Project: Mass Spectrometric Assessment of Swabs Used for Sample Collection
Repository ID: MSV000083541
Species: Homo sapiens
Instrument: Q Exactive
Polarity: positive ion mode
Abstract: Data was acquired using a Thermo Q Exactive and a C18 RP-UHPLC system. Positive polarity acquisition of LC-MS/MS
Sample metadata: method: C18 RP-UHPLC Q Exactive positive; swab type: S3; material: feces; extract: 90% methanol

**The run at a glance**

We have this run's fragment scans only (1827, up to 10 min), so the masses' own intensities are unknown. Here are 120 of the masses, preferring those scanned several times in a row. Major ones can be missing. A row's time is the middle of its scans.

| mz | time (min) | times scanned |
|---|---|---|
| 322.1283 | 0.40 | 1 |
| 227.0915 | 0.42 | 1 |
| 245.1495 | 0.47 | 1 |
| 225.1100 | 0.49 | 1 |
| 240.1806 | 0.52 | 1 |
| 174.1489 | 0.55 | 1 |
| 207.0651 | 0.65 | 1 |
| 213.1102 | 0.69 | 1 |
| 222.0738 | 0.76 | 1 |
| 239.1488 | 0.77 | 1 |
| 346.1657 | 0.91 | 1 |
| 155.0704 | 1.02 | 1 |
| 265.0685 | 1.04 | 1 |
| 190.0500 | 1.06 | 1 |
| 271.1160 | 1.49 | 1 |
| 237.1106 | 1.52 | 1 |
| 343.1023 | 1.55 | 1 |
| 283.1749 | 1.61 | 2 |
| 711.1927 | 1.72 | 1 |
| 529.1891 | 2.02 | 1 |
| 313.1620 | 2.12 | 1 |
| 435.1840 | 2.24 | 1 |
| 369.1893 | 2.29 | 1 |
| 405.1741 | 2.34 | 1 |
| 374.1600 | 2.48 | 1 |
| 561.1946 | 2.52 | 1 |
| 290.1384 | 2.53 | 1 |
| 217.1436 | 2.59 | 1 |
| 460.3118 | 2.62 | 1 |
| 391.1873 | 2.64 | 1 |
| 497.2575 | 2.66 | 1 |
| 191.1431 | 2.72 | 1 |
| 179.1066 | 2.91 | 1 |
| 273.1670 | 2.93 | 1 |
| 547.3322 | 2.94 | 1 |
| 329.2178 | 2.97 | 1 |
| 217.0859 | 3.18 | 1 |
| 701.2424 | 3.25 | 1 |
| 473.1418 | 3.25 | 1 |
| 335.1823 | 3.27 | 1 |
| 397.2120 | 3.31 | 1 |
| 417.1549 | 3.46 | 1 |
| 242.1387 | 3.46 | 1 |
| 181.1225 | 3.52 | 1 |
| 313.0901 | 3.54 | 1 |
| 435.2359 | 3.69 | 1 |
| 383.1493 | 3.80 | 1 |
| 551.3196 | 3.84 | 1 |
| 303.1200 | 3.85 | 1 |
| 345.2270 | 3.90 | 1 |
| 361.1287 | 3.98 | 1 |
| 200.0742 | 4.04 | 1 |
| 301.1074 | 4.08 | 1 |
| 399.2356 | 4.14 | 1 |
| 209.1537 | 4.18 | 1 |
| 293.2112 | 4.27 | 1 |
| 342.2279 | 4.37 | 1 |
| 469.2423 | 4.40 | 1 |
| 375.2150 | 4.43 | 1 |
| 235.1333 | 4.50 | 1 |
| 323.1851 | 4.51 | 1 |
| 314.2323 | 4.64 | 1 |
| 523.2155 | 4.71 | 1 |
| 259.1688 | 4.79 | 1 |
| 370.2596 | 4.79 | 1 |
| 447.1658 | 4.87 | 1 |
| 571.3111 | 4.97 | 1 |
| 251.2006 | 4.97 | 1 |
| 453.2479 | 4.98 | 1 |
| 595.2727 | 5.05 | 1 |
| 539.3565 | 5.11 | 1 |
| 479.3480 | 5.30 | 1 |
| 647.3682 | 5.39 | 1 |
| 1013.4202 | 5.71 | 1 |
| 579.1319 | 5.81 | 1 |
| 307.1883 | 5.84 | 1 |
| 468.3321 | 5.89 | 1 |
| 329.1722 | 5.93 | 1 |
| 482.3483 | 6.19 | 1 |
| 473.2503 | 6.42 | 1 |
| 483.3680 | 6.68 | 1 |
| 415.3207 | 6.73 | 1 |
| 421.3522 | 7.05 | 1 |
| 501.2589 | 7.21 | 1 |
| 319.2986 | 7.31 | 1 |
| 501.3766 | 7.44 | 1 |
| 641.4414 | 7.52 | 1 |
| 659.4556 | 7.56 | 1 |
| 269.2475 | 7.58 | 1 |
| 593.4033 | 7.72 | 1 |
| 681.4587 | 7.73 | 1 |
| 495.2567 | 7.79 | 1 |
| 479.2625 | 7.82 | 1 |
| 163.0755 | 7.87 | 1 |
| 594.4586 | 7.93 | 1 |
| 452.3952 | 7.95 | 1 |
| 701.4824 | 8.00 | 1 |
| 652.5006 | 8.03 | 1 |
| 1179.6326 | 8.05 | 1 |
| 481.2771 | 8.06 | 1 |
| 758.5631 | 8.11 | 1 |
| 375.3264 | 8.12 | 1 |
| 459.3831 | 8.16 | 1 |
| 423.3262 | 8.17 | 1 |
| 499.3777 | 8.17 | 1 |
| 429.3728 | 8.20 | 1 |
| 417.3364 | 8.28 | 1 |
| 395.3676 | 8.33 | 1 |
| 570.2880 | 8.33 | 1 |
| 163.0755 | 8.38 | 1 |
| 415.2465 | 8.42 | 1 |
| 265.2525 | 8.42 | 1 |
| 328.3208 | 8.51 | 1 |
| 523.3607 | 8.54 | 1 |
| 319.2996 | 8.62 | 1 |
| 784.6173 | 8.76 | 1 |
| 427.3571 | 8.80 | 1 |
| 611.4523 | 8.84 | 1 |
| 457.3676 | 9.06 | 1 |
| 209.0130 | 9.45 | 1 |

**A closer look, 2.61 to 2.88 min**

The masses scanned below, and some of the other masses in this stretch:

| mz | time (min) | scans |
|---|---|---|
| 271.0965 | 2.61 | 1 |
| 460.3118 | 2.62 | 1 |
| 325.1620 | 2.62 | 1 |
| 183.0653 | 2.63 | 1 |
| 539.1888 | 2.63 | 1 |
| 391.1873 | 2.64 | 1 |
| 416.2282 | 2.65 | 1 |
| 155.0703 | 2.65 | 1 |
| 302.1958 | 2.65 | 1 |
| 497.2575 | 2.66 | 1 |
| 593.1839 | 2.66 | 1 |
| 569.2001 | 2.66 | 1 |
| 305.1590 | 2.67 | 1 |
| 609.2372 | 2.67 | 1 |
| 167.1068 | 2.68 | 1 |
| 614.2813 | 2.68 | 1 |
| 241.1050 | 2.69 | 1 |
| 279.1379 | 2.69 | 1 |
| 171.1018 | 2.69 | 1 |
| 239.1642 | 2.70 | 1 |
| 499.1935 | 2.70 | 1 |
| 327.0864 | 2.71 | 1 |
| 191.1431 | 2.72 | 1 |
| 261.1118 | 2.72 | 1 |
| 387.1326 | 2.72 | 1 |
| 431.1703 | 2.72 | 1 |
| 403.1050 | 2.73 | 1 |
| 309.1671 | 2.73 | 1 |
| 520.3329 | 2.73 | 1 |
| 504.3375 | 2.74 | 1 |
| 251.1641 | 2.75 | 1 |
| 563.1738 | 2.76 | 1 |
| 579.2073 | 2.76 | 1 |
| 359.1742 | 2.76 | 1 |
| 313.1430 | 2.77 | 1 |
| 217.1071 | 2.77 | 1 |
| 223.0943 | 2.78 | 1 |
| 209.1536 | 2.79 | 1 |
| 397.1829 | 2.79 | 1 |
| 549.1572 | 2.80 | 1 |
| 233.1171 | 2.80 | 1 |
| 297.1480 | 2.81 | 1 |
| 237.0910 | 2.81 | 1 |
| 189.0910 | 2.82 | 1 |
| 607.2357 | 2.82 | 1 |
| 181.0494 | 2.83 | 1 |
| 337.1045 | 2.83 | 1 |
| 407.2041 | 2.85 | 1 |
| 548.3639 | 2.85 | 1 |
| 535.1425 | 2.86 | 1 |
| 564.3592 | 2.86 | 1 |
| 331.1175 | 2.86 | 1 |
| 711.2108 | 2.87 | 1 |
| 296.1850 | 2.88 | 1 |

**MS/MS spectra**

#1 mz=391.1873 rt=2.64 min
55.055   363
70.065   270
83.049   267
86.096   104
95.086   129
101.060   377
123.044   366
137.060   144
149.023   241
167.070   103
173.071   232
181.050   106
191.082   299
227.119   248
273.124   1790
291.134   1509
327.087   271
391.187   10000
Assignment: Fragments with one fitting formula: 123.044 C7H7O2+, 101.060 C5H9O2+, 95.086 C7H11+, 86.096 C5H12N+, 83.049 C5H7O+, 70.065 C4H8N+, 55.055 C4H7+. Possible markers: 70.065 (proline immonium). Ranked ion formulas (unconfirmed): C20H27N2O6+ 0.08. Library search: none.

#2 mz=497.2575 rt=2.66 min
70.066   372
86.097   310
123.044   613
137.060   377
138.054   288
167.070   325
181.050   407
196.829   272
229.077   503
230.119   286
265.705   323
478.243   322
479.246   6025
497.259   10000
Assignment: Likely formula C20H42O12 ([M+Na]+, ion C20H42NaO12+). Another ion of the same compound would help confirm this. (p = 0.70).
Peak formulas, by exact mass: 497.259: C20H42NaO12+ (precursor); 479.246: C20H40NaO11+ (loss of H2O); 181.050: C9H9O4+; 167.070: C9H11O3+; 137.060: C8H9O2+; 123.044: C7H7O2+

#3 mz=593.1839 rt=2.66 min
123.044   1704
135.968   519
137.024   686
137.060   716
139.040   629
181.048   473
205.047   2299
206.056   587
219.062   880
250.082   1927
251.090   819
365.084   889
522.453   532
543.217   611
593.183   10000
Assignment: Tentative composition C26H34NaO14+. (p = 0.84).
Peak formulas, by exact mass: 593.183: C26H34NaO14+ (precursor); 365.084: C15H18NaO9+; 251.090: C11H16NaO5+; 250.082: C11H15NaO5+•; 219.062: C10H12NaO4+; 206.056: C9H11NaO4+•; 205.047: C9H10NaO4+; 139.040: C7H7O3+; 137.060: C8H9O2+; 137.024: C7H5O3+; 123.044: C7H7O2+

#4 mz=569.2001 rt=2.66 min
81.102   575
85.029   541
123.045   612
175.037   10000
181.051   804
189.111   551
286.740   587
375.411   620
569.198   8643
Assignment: Likely formula C28H34O11 ([M+Na]+, ion C28H34NaO11+). This scan alone may not settle the call. (p = 0.72).
Peak formulas, by exact mass: 569.198: C28H34NaO11+ (precursor); 189.111: C9H17O4+; 175.037: C8H8NaO3+; 123.045: C7H7O2+; 85.029: C4H5O2+

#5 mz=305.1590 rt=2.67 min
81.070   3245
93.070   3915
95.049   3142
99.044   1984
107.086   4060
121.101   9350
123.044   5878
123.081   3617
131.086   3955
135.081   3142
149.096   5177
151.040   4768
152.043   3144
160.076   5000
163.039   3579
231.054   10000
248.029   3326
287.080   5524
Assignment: Tentative composition C14H25O7+. Another ion of the same compound would help confirm this. (p = 0.59).
Peak formulas, by exact mass: 163.039: C9H7O3+; 151.040: C8H7O3+; 149.096: C10H13O+; 135.081: C9H11O+; 131.086: C10H11+; 123.081: C8H11O+ (loss of C6H14O6); 123.044: C7H7O2+; 107.086: C8H11+ (loss of C6H14O7); 99.044: C5H7O2+; 95.049: C6H7O+; 93.070: C7H9+; 81.070: C6H9+

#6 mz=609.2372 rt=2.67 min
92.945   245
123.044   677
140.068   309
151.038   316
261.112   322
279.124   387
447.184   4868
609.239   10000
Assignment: Tentative composition C24H42NaO16+. This scan alone may not settle the call. (p = 0.77).
Peak formulas, by exact mass: 609.239: C24H42NaO16+ (precursor); 447.184: C18H32NaO11+ (loss of C6H10O5); 279.124: C15H19O5+; 261.112: C15H17O4+; 123.044: C7H7O2+

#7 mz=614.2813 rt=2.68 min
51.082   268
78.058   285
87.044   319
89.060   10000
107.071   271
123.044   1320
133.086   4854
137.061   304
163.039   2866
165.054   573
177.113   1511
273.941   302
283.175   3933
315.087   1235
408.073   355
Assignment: Ranked ion formulas (unconfirmed): C29H44NO13+ 0.73. If right, neutral C29H40O13, [M+NH4]+. Under C29H44NO13+: fragments: 315.087 C17H15O6+, 283.175 C12H27O7+, 177.113 C8H17O4+, 165.054 C9H9O3+, 163.039 C9H7O3+, 123.044 C7H7O2+, 89.060 C4H9O2+. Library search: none.

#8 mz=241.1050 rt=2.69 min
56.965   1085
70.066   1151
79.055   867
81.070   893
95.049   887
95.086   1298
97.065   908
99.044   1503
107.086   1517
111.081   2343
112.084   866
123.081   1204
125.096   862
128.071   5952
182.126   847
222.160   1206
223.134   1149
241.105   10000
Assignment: Fragments with one fitting formula: 111.081 C7H11O+, 99.044 C5H7O2+, 97.065 C6H9O+, 95.086 C7H11+, 95.049 C6H7O+, 81.070 C6H9+, 79.055 C6H7+, 70.066 C4H8N+. Possible markers: 70.066 (proline immonium). No formula scored well. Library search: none.

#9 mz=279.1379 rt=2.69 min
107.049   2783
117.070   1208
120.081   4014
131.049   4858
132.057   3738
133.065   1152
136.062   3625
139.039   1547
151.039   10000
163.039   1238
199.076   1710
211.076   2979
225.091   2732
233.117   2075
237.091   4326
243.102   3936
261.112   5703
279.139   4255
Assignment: Losses from the precursor: C3H6 to 237.091, C5H8 to 211.076. Fragments with one fitting formula: 136.062 C5H6N5+, 120.081 C8H10N+, 117.070 C9H9+, 107.049 C7H7O+. Possible markers: 136.062 (protonated adenine), 120.081 (phenylalanine immonium). No formula scored well. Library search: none.

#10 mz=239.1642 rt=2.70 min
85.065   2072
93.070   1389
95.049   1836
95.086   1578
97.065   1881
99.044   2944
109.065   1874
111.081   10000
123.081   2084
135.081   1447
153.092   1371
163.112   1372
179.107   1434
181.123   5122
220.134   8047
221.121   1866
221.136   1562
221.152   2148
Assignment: Composition C14H23O3+; not identified further. (p = 0.99).
Peak formulas, by exact mass: 181.123: C11H17O2+ (loss of C3H6O); 179.107: C11H15O2+ (loss of C3H8O); 163.112: C11H15O+ (loss of C3H8O2); 153.092: C9H13O2+ (loss of C5H10O); 135.081: C9H11O+ (loss of C5H12O2); 123.081: C8H11O+ (loss of C6H12O2); 111.081: C7H11O+ (loss of C7H12O2); 109.065: C7H9O+ (loss of C7H14O2); 99.044: C5H7O2+ (loss of C9H16O); 97.065: C6H9O+ (loss of C8H14O2); 95.086: C7H11+ (loss of C7H12O3); 95.049: C6H7O+ (loss of C8H16O2); 93.070: C7H9+ (loss of C7H14O3); 85.065: C5H9O+ (loss of C9H14O2)

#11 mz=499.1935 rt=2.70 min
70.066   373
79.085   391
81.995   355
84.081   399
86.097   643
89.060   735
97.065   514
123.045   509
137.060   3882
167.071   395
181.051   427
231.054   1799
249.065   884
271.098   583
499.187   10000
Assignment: Fragments with one fitting formula: 123.045 C7H7O2+, 97.065 C6H9O+, 89.060 C4H9O2+, 86.097 C5H12N+, 84.081 C5H10N+, 70.066 C4H8N+. Possible markers: 89.060 (polyethylene glycol unit), 86.097 (leucine or isoleucine immonium). No formula scored well. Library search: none.

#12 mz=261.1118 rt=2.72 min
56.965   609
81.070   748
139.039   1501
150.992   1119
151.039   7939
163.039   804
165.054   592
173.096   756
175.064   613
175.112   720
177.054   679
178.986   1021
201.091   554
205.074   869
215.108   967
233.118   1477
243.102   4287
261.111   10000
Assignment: Composition C15H17O4+; not identified further. (p = 1.00).
Peak formulas, by exact mass: 261.111: C15H17O4+ (precursor); 243.102: C15H15O3+ (loss of H2O); 233.118: C14H17O3+ (loss of CO); 215.108: C14H15O2+ (loss of CH2O2); 201.091: C13H13O2+ (loss of C2H4O2); 177.054: C10H9O3+ (loss of C5H8O); 175.112: C12H15O+ (loss of C3H2O3); 173.096: C12H13O+ (loss of C3H4O3); 165.054: C9H9O3+ (loss of C6H8O); 163.039: C9H7O3+ (loss of C6H10O); 151.039: C8H7O3+ (loss of C7H10O); 139.039: C7H7O3+ (loss of C8H10O); 81.070: C6H9+ (loss of C9H8O4)

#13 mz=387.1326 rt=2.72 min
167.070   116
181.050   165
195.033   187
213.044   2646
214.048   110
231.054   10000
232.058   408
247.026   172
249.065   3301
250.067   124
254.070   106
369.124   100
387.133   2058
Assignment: Ranked ion formulas (unconfirmed): C14H29O8P2+ 0.54; C15H23N4O6S+ 0.17. If right, neutral C14H28O8P2, [M+H]+. Under C14H29O8P2+: assigned product ions: 249.065 C6H19O6P2+, 231.054 C6H17O5P2+, 213.044 C6H15O4P2+. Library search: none.

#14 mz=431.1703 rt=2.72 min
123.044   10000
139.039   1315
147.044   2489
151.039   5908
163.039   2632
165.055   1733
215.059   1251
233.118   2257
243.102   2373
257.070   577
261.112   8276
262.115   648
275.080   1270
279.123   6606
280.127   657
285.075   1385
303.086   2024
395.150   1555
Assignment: Likely formula C23H26O8 ([M+H]+, ion C23H27O8+). (p = 0.94).
Peak formulas, by exact mass: 395.150: C23H23O6+ (loss of 2 H2O); 303.086: C16H15O6+ (loss of C7H12O2); 285.075: C16H13O5+ (loss of C7H14O3); 279.123: C15H19O5+ (loss of C8H8O3); 261.112: C15H17O4+ (loss of C8H10O4); 243.102: C15H15O3+ (loss of C8H12O5); 233.118: C14H17O3+ (loss of C9H10O5); 165.055: C9H9O3+; 163.039: C9H7O3+; 151.039: C8H7O3+; 147.044: C9H7O2+; 139.039: C7H7O3+; 123.044: C7H7O2+

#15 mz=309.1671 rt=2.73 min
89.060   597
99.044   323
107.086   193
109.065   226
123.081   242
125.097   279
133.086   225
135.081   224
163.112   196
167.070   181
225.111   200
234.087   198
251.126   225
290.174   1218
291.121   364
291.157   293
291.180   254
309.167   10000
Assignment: Likely formula C15H26O5 ([M+Na]+, ion C15H26NaO5+). This scan alone may not settle the call. (p = 0.88).
Peak formulas, by exact mass: 309.167: C15H26NaO5+ (precursor); 291.157: C15H24NaO4+ (loss of H2O); 251.126: C12H20NaO4+ (loss of C3H6O); 225.111: C10H18NaO4+ (loss of C5H8O); 167.070: C9H11O3+; 163.112: C11H15O+; 135.081: C9H11O+; 123.081: C8H11O+ (loss of C7H15NaO4); 109.065: C7H9O+; 107.086: C8H11+; 99.044: C5H7O2+; 89.060: C4H9O2+

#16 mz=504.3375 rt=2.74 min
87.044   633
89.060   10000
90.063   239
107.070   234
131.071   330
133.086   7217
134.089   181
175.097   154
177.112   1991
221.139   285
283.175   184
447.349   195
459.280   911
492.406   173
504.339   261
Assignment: [M+NH4]+ of C22H46O11; best candidate, uncertain: CCOCCOCCOCCOCCOCCOCCOCCOCCOCCOCCO. (p = 0.64). Class: Organooxygen compounds.
Possible structures for C22H46O11 [M+NH4]+ (probability): CCOCCOCCOCCOCCOCCOCCOCCOCCOCCOCCO, p=64%; OCCOCCOCCOCCOCCCCOCCOCCOCCOCCOCCO, p=3%; none of these, p=33%
Peak formulas, by exact mass: 504.339: C22H50NO11+ (precursor); 459.280: C20H43O11+ (loss of C2H7N); 177.112: C8H17O4+; 89.060: C4H9O2+; 87.044: C4H7O2+

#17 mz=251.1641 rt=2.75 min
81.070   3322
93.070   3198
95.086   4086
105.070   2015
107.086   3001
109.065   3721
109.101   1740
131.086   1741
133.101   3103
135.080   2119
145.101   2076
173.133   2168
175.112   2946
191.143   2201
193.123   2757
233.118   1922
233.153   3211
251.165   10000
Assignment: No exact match. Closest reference: Dihydroartemisinin, CC1CCC2C(C)C(O)OC3OC4(C)CCC1C32OO4 ([M+H-2H2O]+ 249.1485), shifted by +2.0157 (+H2). Ion formula C15H23O3+. The formula is firmer than the structure.
Peak formulas, by exact mass: 251.165: C15H23O3+ (precursor); 233.153: C15H21O2+ (loss of H2O); 193.123: C12H17O2+ (loss of C3H6O); 191.143: C13H19O+ (loss of C2H4O2); 175.112: C12H15O+ (loss of C3H8O2); 173.133: C13H17+ (loss of C2H6O3); 145.101: C11H13+ (loss of C4H10O3); 135.080: C9H11O+ (loss of C6H12O2); 131.086: C10H11+ (loss of C5H12O3); 109.101: C8H13+ (loss of C7H10O3); 109.065: C7H9O+ (loss of C8H14O2); 107.086: C8H11+ (loss of C7H12O3); 105.070: C8H9+ (loss of C7H14O3); 95.086: C7H11+ (loss of C8H12O3); 93.070: C7H9+ (loss of C8H14O3); 81.070: C6H9+ (loss of C9H14O3)

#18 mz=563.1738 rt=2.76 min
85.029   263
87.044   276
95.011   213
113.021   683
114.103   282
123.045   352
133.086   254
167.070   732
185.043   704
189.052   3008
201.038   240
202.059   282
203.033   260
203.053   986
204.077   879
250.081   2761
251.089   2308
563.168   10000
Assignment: Fragments with one fitting formula: 123.045 C7H7O2+, 114.103 C5H12N3+, 87.044 C4H7O2+, 85.029 C4H5O2+. No formula scored well. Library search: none.

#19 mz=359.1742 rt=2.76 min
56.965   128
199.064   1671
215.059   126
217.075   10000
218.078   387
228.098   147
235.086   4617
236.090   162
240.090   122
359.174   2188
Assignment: Likely metal adduct ion. (p = 0.77)

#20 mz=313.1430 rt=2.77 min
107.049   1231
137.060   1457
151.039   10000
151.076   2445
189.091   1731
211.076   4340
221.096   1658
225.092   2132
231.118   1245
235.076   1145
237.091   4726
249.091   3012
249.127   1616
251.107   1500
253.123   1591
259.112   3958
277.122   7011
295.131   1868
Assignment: Composition C19H21O4+; not identified further. (p = 1.00).
Peak formulas, by exact mass: 277.122: C19H17O2+ (loss of 2 H2O); 259.112: C19H15O+ (loss of 3 H2O); 253.123: C17H17O2+ (loss of C2H4O2); 251.107: C17H15O2+ (loss of C2H6O2); 249.127: C18H17O+ (loss of CH2O2 + H2O); 249.091: C17H13O2+; 237.091: C16H13O2+ (loss of C3H8O2); 235.076: C16H11O2+; 231.118: C18H15+; 225.092: C15H13O2+ (loss of C4H8O2); 221.096: C16H13O+ (loss of C3H8O3); 211.076: C14H11O2+ (loss of C5H10O2); 189.091: C12H13O2+ (loss of C7H8O2); 151.076: C9H11O2+ (loss of C10H10O2); 151.039: C8H7O3+ (loss of C11H14O); 137.060: C8H9O2+ (loss of C11H12O2); 107.049: C7H7O+

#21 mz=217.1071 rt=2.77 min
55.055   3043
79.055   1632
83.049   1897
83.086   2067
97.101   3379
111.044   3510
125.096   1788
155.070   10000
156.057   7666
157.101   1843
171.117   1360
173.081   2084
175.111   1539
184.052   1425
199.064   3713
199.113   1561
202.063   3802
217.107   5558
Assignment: Likely formula C10H16O5 ([M+H]+, ion C10H17O5+). This scan alone may not settle the call. (p = 0.70).
Possible structures for C10H16O5 [M+H]+ (probability): Lactone G (AA-DEG), O=C1CCCCC(=O)OCCOCCO1, p=16%; none of these, p=84%
Peak formulas, by exact mass: 217.107: C10H17O5+ (precursor); 173.081: C8H13O4+ (loss of C2H4O); 155.070: C8H11O3+ (loss of C2H6O2); 111.044: C6H7O2+ (loss of C4H10O3); 97.101: C7H13+ (loss of C3H4O5); 83.086: C6H11+ (loss of C4H6O5); 83.049: C5H7O+ (loss of C5H10O4); 79.055: C6H7+ (loss of C4H10O5); 55.055: C4H7+ (loss of C6H10O5)

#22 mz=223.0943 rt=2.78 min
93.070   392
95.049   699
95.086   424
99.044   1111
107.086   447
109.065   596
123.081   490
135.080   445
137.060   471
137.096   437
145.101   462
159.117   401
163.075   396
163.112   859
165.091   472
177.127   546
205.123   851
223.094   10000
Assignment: Likely formula C10H16O4 ([M+Na]+, ion C10H16NaO4+). (p = 0.73).
Peak formulas, by exact mass: 223.094: C10H16NaO4+ (precursor); 165.091: C10H13O2+; 163.075: C10H11O2+; 137.096: C9H13O+ (loss of CH3NaO3); 137.060: C8H9O2+; 135.080: C9H11O+; 123.081: C8H11O+ (loss of C2H5NaO3); 109.065: C7H9O+ (loss of C3H7NaO3); 107.086: C8H11+ (loss of C2H5NaO4); 99.044: C5H7O2+ (loss of C5H9NaO2); 95.086: C7H11+ (loss of C3H5NaO4); 95.049: C6H7O+ (loss of C4H9NaO3); 93.070: C7H9+ (loss of C3H7NaO4)

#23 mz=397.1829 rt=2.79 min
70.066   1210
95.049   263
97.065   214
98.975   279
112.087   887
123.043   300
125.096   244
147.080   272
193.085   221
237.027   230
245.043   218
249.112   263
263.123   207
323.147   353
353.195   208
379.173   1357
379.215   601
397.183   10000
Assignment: Losses from the precursor: H2O to 379.173, CO2 to 353.195. Fragments with one fitting formula: 112.087 C5H10N3+, 97.065 C6H9O+, 95.049 C6H7O+, 70.066 C4H8N+. Possible markers: 70.066 (proline immonium). Ranked ion formulas (unconfirmed): C16H25N6O6+ 0.47. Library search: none.

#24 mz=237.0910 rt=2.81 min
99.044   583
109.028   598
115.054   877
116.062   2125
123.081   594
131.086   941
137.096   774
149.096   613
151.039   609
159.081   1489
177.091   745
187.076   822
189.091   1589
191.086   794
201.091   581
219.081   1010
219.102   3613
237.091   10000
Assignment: Tentative composition C16H13O2+.

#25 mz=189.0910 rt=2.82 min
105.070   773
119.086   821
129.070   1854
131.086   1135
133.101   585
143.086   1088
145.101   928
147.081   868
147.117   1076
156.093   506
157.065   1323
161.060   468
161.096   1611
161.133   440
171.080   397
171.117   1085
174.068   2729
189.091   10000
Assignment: Composition C12H13O2+; not identified further. This scan alone may not settle the call. (p = 0.98).
Peak formulas, by exact mass: 189.091: C12H13O2+ (precursor); 174.068: C11H10O2+•; 171.080: C12H11O+ (loss of H2O); 161.096: C11H13O+ (loss of CO); 161.060: C10H9O2+ (loss of C2H4); 157.065: C11H9O+ (loss of CH4O); 147.081: C10H11O+ (loss of C2H2O); 145.101: C11H13+ (loss of CO2); 143.086: C11H11+ (loss of CH2O2); 131.086: C10H11+ (loss of C2H2O2); 129.070: C10H9+ (loss of C2H4O2); 119.086: C9H11+ (loss of C3H2O2); 105.070: C8H9+ (loss of C4H4O2)

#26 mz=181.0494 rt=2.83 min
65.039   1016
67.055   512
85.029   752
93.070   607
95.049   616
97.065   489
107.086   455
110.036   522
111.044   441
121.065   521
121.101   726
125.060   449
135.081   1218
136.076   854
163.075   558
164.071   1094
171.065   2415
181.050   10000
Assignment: Composition C9H9O4+; not identified further. Possibly formed in the source.

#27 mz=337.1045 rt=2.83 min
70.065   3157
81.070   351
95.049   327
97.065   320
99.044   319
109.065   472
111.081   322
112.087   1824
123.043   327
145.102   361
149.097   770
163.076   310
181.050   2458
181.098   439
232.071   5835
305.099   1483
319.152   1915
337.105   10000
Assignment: Fragments with one fitting formula: 149.097 C10H13O+, 145.102 C11H13+, 112.087 C5H10N3+, 111.081 C7H11O+, 109.065 C7H9O+, 99.044 C5H7O2+, 97.065 C6H9O+, 95.049 C6H7O+, 81.070 C6H9+, 70.065 C4H8N+. Possible markers: 70.065 (proline immonium). No formula scored well. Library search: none.

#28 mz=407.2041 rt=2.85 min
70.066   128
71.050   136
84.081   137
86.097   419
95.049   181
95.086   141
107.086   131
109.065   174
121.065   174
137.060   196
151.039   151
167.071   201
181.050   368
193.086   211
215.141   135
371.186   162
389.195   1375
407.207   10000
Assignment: Losses from the precursor: H2O to 389.195. Fragments with one fitting formula: 137.060 C8H9O2+, 121.065 C8H9O+, 109.065 C7H9O+, 107.086 C8H11+, 95.086 C7H11+, 95.049 C6H7O+, 86.097 C5H12N+, 84.081 C5H10N+, 71.050 C4H7O+, 70.066 C4H8N+. Possible markers: 86.097 (leucine or isoleucine immonium). No formula scored well. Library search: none.

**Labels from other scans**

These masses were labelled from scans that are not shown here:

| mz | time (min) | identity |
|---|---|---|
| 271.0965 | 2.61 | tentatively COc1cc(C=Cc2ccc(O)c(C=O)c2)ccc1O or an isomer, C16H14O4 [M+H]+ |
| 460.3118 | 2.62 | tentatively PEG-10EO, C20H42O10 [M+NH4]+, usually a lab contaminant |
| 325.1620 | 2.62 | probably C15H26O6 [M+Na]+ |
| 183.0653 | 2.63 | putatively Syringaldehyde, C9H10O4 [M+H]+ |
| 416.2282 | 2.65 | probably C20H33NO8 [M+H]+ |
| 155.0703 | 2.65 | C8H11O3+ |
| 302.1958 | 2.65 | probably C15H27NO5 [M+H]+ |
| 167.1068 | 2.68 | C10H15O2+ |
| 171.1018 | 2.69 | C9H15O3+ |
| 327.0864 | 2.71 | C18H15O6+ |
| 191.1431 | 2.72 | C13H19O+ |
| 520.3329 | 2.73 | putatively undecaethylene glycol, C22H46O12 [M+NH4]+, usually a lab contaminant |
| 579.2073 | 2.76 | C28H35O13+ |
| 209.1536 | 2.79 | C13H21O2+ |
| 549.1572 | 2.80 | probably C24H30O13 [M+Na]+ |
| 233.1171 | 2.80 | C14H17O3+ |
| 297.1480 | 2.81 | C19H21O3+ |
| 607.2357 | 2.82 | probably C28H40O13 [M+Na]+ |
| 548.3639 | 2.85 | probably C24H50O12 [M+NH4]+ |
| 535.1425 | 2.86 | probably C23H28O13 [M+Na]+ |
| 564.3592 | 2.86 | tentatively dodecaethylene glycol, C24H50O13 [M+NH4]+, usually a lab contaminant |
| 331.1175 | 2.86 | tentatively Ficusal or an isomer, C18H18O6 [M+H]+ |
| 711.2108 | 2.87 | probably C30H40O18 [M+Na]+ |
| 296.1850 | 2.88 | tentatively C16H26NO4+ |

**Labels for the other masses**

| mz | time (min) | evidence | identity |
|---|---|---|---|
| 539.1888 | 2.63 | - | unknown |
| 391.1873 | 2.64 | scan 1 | unknown |
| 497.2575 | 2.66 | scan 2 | probably C20H42O12 [M+Na]+ |
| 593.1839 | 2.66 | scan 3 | tentatively C26H34NaO14+ |
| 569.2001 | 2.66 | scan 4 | probably C28H34O11 [M+Na]+ |
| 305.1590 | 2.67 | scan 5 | tentatively C14H25O7+ |
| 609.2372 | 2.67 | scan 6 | tentatively C24H42NaO16+ |
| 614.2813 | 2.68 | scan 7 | unknown |
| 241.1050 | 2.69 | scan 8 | unknown |
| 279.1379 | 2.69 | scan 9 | unknown |
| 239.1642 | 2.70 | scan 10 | C14H23O3+ |
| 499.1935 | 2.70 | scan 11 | unknown |
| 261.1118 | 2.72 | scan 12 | C15H17O4+ |
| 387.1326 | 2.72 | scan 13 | unknown |
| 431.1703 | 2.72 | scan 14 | probably C23H26O8 [M+H]+ |
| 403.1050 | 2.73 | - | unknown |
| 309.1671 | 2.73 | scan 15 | probably C15H26O5 [M+Na]+ |
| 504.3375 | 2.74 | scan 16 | tentatively CCOCCOCCOCCOCCOCCOCCOCCOCCOCCOCCO, C22H46O11 [M+NH4]+, usually a lab contaminant |
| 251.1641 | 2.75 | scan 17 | C15H23O3+ |
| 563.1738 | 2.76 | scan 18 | unknown |
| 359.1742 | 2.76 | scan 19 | probably a metal adduct ion |
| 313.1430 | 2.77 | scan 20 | C19H21O4+ |
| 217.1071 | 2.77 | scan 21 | probably C10H16O5 [M+H]+ |
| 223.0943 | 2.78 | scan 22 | probably C10H16O4 [M+Na]+ |
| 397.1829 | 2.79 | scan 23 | unknown |
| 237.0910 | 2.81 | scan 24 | tentatively C16H13O2+ |
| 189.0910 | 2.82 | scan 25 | probably C12H13O2+ |
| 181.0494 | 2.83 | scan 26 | probably C9H9O4+ |
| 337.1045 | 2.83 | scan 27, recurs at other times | unknown (perhaps background, or a peak's tail) |
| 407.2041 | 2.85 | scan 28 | unknown |